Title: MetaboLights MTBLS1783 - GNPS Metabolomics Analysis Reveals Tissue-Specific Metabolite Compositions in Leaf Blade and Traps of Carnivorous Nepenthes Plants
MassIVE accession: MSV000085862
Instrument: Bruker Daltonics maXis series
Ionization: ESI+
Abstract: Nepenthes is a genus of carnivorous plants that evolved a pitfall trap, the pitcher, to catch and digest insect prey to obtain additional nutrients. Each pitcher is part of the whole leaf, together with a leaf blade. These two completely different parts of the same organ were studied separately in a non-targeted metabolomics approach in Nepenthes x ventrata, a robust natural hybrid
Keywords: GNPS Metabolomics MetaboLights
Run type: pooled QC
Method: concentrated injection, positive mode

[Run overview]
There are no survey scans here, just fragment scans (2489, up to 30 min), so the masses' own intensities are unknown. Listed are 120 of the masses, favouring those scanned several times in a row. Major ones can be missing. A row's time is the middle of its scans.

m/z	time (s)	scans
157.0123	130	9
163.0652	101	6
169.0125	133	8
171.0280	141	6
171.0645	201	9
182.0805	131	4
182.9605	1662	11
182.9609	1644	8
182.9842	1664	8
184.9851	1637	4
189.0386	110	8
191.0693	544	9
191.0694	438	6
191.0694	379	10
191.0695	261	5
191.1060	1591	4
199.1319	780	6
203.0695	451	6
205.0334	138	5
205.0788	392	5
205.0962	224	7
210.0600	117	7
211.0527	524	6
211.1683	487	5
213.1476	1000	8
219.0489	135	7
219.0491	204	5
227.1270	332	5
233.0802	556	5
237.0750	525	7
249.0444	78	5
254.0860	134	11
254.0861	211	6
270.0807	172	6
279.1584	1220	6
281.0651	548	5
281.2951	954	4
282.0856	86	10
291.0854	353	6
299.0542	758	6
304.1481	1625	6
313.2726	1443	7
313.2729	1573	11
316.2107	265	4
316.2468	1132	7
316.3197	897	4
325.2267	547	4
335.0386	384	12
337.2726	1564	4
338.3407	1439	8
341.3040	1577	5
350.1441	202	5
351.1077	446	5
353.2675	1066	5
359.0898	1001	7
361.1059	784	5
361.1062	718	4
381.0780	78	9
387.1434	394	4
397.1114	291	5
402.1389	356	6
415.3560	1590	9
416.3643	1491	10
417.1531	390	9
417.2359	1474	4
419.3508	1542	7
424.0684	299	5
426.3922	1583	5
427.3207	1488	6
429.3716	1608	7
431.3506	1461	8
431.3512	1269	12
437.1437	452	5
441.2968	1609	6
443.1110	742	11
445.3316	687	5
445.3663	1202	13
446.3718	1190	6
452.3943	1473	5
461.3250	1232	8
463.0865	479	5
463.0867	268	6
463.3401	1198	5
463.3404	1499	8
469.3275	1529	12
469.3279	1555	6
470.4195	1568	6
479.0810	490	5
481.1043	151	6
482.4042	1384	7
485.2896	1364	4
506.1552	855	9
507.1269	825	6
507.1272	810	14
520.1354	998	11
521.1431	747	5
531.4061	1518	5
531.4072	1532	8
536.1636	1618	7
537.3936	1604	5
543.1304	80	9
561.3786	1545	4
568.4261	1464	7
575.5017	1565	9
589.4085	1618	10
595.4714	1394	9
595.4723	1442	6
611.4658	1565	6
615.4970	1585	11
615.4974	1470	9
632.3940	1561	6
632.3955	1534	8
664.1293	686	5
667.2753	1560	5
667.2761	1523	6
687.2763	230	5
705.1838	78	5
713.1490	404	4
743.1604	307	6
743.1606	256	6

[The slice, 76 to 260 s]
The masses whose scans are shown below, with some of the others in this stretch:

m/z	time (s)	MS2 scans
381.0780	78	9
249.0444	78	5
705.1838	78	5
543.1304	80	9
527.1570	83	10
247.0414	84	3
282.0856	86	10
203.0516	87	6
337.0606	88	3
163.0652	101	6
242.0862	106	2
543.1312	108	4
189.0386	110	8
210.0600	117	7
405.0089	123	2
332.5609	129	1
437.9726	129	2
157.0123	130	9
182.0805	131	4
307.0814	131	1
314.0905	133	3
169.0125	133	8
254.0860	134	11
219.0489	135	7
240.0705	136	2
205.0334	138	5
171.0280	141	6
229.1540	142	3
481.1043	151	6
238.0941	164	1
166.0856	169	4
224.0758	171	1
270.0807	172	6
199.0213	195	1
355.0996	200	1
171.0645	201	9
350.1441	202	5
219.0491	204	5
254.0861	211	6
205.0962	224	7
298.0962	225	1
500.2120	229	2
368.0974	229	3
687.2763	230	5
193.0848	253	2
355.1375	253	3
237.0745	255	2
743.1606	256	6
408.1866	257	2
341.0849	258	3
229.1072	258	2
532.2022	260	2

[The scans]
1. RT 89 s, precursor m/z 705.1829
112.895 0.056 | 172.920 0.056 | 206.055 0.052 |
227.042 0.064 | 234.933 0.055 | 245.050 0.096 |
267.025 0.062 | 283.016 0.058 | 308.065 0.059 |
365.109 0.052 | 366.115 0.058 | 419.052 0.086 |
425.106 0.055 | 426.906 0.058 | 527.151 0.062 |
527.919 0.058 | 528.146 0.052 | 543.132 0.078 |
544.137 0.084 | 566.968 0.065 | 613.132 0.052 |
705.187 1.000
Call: Tentative composition C27H38NaO20+. A better scan would help confirm this. (p = 0.80).
Annotated peaks: 206.055 C9H11NaO4+•; 245.050 C6H13O10+; 267.025 C13H8NaO5+; 366.115 C14H22O11+•; 543.132 C21H28NaO15+; 544.137 C21H29NaO15+•; 705.187 C27H38NaO20+ (precursor)

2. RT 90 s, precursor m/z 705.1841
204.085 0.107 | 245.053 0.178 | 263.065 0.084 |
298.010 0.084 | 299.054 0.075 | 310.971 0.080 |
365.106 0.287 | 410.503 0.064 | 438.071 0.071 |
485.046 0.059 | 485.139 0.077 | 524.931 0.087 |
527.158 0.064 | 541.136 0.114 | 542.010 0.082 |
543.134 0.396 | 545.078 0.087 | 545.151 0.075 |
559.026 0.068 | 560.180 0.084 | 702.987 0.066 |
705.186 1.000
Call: Tentative composition C27H38NaO20+. A better scan would help confirm this.

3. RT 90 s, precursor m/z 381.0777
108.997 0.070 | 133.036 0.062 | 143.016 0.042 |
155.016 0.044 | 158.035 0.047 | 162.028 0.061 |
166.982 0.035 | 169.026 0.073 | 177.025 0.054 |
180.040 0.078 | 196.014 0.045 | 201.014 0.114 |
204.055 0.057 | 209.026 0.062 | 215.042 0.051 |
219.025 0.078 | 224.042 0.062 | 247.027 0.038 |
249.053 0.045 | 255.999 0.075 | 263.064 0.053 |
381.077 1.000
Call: Tentative composition C15H18NaO10+. A better scan would help confirm this.

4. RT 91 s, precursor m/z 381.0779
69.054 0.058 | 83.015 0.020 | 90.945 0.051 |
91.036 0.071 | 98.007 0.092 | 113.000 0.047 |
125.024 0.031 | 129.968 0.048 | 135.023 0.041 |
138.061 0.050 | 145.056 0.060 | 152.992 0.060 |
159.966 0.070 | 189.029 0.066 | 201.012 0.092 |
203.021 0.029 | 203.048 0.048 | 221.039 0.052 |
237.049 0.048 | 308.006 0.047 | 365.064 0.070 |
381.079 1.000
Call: Tentative composition C15H18NaO10+. A better scan would help confirm this.

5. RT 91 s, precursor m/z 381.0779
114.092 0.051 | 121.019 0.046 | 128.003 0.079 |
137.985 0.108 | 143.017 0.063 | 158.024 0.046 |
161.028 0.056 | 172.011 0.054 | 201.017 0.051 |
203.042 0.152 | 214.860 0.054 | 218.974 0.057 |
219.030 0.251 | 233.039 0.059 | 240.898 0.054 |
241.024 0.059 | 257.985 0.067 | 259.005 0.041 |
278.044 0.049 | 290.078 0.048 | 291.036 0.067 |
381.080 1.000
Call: Tentative composition C15H18NaO10+. A better scan would help confirm this.

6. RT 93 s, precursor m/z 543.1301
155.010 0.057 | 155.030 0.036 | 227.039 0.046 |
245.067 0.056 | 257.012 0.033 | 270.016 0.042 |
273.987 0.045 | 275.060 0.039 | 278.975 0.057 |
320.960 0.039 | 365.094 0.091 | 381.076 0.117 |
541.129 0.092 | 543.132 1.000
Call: Tentative composition C21H28NaO15+. A better scan would help confirm this. (p = 0.69).
Annotated peaks: 227.039 C6H11O9+; 275.060 C7H15O11+; 365.094 C10H21O14+; 543.132 C21H28NaO15+ (precursor)

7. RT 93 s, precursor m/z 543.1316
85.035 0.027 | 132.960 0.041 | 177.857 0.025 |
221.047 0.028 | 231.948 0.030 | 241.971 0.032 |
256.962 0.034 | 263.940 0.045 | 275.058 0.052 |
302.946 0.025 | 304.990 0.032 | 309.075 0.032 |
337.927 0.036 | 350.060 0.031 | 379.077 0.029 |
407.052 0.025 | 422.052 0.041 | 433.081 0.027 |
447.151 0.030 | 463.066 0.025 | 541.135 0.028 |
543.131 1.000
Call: Tentative composition C21H28NaO15+. A better scan would help confirm this.

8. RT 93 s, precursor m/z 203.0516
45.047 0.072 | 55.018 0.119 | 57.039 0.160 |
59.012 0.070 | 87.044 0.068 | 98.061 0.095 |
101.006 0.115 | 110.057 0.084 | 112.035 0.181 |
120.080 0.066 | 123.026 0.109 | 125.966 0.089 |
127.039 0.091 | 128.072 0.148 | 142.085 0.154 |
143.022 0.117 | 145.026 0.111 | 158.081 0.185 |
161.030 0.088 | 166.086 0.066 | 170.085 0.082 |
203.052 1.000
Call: By mass alone: 87.044 C4H7O2+, 59.012 C2H3O2+. No confident formula. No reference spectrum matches.

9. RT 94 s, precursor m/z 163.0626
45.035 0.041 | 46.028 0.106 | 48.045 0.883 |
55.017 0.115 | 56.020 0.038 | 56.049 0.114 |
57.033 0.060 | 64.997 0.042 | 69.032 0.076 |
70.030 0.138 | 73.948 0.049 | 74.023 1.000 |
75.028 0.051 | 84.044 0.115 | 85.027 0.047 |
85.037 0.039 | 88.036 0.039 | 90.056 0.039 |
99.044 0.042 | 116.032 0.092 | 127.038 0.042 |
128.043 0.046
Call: By mass alone: 84.044 C4H6NO+, 57.033 C3H5O+, 56.049 C3H6N+, 55.017 C3H3O+. No confident formula. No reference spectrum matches.

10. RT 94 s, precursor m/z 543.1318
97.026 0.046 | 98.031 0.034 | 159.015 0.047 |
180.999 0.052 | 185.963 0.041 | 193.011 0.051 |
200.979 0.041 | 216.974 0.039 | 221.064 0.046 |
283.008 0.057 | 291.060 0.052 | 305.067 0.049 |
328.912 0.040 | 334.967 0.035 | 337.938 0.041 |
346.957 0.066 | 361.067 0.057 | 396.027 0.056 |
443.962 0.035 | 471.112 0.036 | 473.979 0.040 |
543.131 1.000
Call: Tentative composition C21H28NaO15+. A better scan would help confirm this. (p = 0.51).
Annotated peaks: 97.026 C3H6NaO2+; 180.999 C4H5O8+; 193.011 C7H6NaO5+; 221.064 C6H14NaO7+; 283.008 C11H7O9+; 305.067 C15H13O7+; 543.131 C21H28NaO15+ (precursor)

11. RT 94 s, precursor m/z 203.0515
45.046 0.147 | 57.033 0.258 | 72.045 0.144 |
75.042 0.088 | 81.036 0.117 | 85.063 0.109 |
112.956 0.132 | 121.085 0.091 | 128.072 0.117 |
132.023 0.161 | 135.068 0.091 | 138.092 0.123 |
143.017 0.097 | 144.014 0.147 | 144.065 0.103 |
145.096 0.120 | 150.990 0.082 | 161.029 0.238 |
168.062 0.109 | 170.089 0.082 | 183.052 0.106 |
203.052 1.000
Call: Tentative composition C6H12NaO6+. A better scan would help confirm this. Much of the strong signal is not assigned to this ion.

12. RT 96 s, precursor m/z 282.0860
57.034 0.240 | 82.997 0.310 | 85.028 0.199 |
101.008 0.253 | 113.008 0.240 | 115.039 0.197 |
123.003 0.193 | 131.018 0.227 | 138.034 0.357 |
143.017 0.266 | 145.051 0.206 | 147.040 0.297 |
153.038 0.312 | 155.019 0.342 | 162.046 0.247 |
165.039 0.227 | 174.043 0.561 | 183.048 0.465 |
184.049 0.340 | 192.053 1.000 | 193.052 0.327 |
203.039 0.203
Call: By mass alone: 145.051 C7H5N4+, 115.039 C5H7O3+, 85.028 C4H5O2+, 57.034 C3H5O+. No confident formula. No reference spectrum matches.

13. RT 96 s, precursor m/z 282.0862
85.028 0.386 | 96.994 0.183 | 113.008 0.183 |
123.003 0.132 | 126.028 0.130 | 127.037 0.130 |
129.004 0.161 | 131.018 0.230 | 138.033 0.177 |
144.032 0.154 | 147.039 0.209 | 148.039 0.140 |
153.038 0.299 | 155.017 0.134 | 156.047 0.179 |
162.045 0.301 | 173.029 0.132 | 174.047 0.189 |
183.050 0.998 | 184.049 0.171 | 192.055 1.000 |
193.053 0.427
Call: Tentative composition C15H12N3O3+. Much of the strong signal is not assigned to this ion.

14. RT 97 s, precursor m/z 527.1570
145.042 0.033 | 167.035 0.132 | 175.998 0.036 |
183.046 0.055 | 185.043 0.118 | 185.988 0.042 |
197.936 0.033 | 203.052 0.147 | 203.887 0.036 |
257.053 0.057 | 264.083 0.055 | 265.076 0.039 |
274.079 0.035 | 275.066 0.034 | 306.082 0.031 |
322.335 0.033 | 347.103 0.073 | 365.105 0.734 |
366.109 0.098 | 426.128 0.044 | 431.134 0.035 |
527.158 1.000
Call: Ion C18H32NaO16+, likely [M+Na]+ of C18H32O16; structure open. (p = 0.90). Likely class: Organooxygen compounds.
Ranked candidates for C18H32O16 [M+Na]+: Melezitose, OCC1OC(OC2C(O)C(CO)OC2(CO)OC2OC(CO)C(O)C(O)C2O)C(O)C(O)C1O (0.15); not listed (0.85)
Annotated peaks: 185.043 C6H10NaO5+; 203.052 C6H12NaO6+; 365.105 C12H22NaO11+; 527.158 C18H32NaO16+ (precursor)

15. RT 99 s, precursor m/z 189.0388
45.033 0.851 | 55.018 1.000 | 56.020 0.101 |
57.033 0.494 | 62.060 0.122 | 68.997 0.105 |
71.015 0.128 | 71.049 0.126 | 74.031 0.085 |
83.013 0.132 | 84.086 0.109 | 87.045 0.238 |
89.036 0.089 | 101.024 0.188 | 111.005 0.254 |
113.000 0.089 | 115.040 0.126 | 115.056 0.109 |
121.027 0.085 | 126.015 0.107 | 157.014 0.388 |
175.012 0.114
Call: Ion C7H9O6+, likely [M+H]+ of C7H8O6; structure open. (p = 0.88).
Ranked candidates for C7H8O6 [M+H]+: 5-(1-hydroxy-2-methoxyethyl)oxolane-2,3,4-trione, COCC(O)C1OC(=O)C(=O)C1=O (0.05); COC1=C(O)C(=O)OC1C(=O)CO (in silico) (0.04); COC(=O)C1OC(=O)C(O)=C1OC (in silico) (0.04); not listed (0.87)
Annotated peaks: 45.033 C2H5O+; 55.018 C3H3O+; 57.033 C3H5O+; 68.997 C3HO2+; 71.049 C4H7O+; 83.013 C4H3O2+; 87.045 C4H7O2+; 101.024 C4H5O3+; 115.040 C5H7O3+; 157.014 C6H5O5+

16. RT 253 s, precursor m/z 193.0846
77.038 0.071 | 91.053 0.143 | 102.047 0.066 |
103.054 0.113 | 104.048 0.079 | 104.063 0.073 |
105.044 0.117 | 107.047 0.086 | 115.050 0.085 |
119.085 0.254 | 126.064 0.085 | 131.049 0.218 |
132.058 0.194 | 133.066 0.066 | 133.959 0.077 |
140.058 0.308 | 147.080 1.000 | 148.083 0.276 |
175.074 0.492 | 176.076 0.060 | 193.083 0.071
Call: Ion C11H13O3+, likely [M+H]+ of C11H12O3; structure open. A better scan would help confirm this. (p = 0.74).
Annotated peaks: 77.038 C6H5+; 103.054 C8H7+; 119.085 C9H11+; 131.049 C9H7O+; 132.058 C9H8O+•; 147.080 C10H11O+; 193.083 C11H13O3+ (precursor)

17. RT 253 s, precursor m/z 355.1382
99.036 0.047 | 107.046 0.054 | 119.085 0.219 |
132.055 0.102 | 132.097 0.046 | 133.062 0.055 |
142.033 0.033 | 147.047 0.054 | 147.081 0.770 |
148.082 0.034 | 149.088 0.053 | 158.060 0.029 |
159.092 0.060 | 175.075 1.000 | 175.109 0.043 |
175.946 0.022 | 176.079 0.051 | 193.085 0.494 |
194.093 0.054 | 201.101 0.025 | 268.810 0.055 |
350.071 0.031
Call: Precursor loses C6H10O5 to 193.085, C6H12O6 to 175.075. By mass alone: 159.092 C10H11N2+, 132.055 C7H6N3+, 119.085 C9H11+. No confident formula. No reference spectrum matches.

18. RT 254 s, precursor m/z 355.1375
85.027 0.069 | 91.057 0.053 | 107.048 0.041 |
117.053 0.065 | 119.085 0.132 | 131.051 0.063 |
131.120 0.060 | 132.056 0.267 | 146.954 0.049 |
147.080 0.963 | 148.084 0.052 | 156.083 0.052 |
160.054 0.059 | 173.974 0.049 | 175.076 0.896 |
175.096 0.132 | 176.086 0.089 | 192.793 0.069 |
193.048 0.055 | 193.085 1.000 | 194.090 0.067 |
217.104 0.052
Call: Ion C17H23O8+, likely [M+H]+ of C17H22O8; structure open. (p = 0.81).
Ranked candidates for C17H22O8 [M+H]+: CC1CC(=O)c2c(O)cccc2C1OC1OC(CO)C(O)C(O)C1O (0.10); Cc1ccc(OC2OC(CO)C(O)C(O)C2O)c2c1CC(C)OC2=O (in silico) (0.03); not listed (0.87)
Annotated peaks: 107.048 C7H7O+; 119.085 C9H11+; 132.056 C9H8O+•; 147.080 C10H11O+; 175.076 C11H11O2+; 175.096 C8H15O4+; 193.048 C10H9O4+; 193.085 C11H13O3+

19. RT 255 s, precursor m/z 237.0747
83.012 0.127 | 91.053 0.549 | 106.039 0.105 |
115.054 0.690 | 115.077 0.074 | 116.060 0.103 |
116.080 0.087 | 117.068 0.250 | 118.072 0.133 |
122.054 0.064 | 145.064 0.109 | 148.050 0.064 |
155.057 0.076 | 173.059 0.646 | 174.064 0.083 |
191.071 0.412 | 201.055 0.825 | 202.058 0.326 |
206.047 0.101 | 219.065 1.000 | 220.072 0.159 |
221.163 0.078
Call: Tentative composition C12H13O5+. This spectrum alone may not be enough to confirm it. (p = 0.57).
Annotated peaks: 83.012 C4H3O2+; 91.053 C7H7+; 115.054 C9H7+; 173.059 C11H9O2+; 191.071 C11H11O3+; 201.055 C12H9O3+; 219.065 C12H11O4+; 220.072 C12H12O4+•

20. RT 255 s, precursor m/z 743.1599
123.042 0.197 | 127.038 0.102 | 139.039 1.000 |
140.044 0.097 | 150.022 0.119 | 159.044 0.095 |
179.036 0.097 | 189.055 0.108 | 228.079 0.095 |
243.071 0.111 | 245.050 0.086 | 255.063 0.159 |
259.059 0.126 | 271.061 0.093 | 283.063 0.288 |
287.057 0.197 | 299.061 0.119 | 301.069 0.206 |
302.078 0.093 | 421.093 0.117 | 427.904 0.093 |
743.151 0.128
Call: Tentative composition C35H35O16S+. A better scan would help confirm this. (p = 0.79).
Annotated peaks: 139.039 C7H7O3+; 159.044 C10H7O2+; 189.055 C11H9O3+; 243.071 C7H15O9+; 245.050 C6H13O10+; 259.059 C14H11O5+; 283.063 C13H15O5S+; 299.061 C9H15O11+; 421.093 C23H17O8+

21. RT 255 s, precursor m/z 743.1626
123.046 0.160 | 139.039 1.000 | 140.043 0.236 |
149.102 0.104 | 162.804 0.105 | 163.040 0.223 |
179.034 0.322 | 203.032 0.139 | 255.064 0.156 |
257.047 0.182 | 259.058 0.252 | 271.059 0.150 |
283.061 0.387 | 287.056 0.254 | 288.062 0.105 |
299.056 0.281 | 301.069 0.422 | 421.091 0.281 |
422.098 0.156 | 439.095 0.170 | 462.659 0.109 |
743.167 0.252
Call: Tentative composition C35H35O16S+. A better scan would help confirm this. (p = 0.79).
Annotated peaks: 139.039 C7H7O3+; 163.040 C9H7O3+; 179.034 C9H7O4+; 255.064 C15H11O4+; 257.047 C11H13O5S+; 259.058 C18H11S+; 271.059 C15H11O5+; 283.061 C16H11O5+; 287.056 C15H11O6+; 299.056 C16H11O6+; 421.091 C23H17O8+; 743.167 C35H35O16S+ (precursor)

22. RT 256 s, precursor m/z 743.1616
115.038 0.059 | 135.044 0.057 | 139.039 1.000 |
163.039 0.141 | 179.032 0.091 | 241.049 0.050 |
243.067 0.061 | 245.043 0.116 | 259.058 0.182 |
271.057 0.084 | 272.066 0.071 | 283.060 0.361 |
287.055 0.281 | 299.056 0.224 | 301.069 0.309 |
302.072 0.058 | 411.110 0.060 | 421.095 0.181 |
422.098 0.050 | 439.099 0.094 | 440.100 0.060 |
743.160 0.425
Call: Tentative composition C35H35O16S+. A better scan would help confirm this. (p = 0.79).
Annotated peaks: 115.038 C5H7O3+; 135.044 C8H7O2+; 139.039 C7H7O3+; 163.039 C9H7O3+; 241.049 C14H9O4+; 259.058 C18H11S+; 271.057 C19H11S+; 283.060 C16H11O5+; 287.055 C15H11O6+; 299.056 C16H11O6+; 411.110 C19H23O8S+; 421.095 C20H21O8S+; 439.099 C27H19O4S+; 743.160 C35H35O16S+ (precursor)

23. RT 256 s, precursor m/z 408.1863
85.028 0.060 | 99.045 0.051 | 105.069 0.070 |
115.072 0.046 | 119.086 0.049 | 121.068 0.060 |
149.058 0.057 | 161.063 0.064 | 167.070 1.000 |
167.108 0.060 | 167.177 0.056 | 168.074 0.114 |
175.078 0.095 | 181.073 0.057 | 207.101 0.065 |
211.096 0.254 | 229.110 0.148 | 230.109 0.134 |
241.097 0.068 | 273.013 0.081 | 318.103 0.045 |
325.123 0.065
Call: Ion C17H30NO10+, likely [M+NH4]+ of C17H26O10; structure open. A better scan would help confirm this. (p = 0.92).
Ranked candidates for C17H26O10 [M+NH4]+: Todatriol glucoside, COc1cc(CC(O)COC2OC(CO)C(O)C(O)C2O)cc(O)c1OC (0.17); COc1cc(CC(O)CO)cc(OC)c1OC1OC(CO)C(O)C(O)C1O (0.13); not listed (0.70)
Annotated peaks: 85.028 C4H5O2+; 105.069 C8H9+; 167.070 C9H11O3+; 207.101 C12H15O3+; 211.096 C11H15O4+; 229.110 C14H15NO2+•

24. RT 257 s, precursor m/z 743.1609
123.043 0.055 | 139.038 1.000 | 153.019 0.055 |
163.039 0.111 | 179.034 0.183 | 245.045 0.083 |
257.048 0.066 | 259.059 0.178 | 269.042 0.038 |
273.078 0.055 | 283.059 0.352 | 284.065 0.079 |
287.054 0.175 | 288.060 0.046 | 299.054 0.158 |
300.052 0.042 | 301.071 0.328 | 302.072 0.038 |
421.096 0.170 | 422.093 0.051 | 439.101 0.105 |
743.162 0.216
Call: Tentative composition C35H35O16S+. A better scan would help confirm this. (p = 0.78).
Annotated peaks: 123.043 C7H7O2+; 139.038 C7H7O3+; 153.019 C7H5O4+; 163.039 C9H7O3+; 179.034 C9H7O4+; 245.045 C13H9O5+; 257.048 C11H13O5S+; 259.059 C14H11O5+; 273.078 C12H17O5S+; 283.059 C16H11O5+; 287.054 C15H11O6+; 299.054 C16H11O6+; 301.071 C16H13O6+; 743.162 C35H35O16S+ (precursor)

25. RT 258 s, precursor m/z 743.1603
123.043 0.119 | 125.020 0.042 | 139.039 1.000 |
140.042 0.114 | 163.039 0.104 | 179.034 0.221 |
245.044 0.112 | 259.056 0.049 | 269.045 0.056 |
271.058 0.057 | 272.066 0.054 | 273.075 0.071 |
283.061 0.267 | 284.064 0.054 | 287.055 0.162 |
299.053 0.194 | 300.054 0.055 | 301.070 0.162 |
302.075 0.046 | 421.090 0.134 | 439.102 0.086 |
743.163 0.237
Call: Tentative composition C35H35O16S+. A better scan would help confirm this. (p = 0.74).
Annotated peaks: 123.043 C7H7O2+; 139.039 C7H7O3+; 163.039 C9H7O3+; 179.034 C9H7O4+; 245.044 C13H9O5+; 269.045 C15H9O5+; 271.058 C19H11S+; 273.075 C15H13O5+; 283.061 C16H11O5+; 287.055 C15H11O6+; 299.053 C20H11OS+; 301.070 C16H13O6+; 439.102 C23H19O9+; 743.163 C35H35O16S+ (precursor)

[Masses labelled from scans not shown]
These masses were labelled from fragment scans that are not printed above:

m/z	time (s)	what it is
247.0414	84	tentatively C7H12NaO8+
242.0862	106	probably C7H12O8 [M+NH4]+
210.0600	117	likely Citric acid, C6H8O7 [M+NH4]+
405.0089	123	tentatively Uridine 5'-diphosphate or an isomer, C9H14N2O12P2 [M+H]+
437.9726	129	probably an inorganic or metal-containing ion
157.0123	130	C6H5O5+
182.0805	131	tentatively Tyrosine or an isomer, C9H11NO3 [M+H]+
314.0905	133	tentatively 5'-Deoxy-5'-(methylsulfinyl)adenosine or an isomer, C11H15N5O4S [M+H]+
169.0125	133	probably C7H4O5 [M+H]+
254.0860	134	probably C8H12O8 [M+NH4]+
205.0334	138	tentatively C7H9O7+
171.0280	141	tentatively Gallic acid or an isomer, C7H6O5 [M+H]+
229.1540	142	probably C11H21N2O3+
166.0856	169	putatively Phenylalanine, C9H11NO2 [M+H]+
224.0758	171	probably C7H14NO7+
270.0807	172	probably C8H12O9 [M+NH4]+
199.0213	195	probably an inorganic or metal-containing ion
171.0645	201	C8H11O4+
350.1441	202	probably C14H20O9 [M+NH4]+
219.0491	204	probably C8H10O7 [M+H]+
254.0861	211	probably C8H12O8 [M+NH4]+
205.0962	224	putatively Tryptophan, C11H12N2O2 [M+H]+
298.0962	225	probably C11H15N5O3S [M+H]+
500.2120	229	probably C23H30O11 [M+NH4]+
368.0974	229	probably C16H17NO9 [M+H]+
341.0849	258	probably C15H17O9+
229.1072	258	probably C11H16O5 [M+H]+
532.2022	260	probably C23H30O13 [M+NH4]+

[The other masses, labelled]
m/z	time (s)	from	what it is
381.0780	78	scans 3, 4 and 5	tentatively C15H18NaO10+
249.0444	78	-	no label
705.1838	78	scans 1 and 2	tentatively C27H38NaO20+
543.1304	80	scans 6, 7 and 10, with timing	tentatively C21H28NaO15+, though it may just be [M+K]+ of the molecule that gives 527.1570 (C18H32O16)
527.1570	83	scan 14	probably C18H32O16 [M+Na]+
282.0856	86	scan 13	tentatively C15H12N3O3+ (the spectrum may be mixed)
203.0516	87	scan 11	tentatively C6H12NaO6+ (the spectrum may be mixed)
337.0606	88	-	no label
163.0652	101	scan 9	no label
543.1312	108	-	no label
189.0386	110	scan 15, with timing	probably [M+H-2H2O]+ of the molecule that gives 242.0862 (C7H12O8)
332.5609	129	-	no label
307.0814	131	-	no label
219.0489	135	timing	probably [M+H-H2O]+ of the molecule that gives 254.0860 (C8H12O8)
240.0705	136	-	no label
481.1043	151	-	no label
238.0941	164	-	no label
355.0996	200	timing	probably [M+Na]+ of the molecule that gives 350.1441 (C14H20O9)
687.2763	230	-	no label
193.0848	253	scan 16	probably C11H12O3 [M+H]+
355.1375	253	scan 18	probably C17H22O8 [M+H]+
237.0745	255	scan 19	tentatively C12H13O5+
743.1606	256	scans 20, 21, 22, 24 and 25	tentatively C35H35O16S+
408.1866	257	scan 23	probably C17H26O10 [M+NH4]+

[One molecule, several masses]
- At 106 s, 2 masses probably come from one molecule, C7H12O8: 242.0862 [M+NH4]+ and 189.0386 [M+H-2H2O]+.
- At 134 s, 2 masses probably come from one molecule, C8H12O8: 254.0860 [M+NH4]+ and 219.0489 [M+H-H2O]+.
- At 202 s, 2 masses probably come from one molecule, C14H20O9: 350.1441 [M+NH4]+ and 355.0996 [M+Na]+.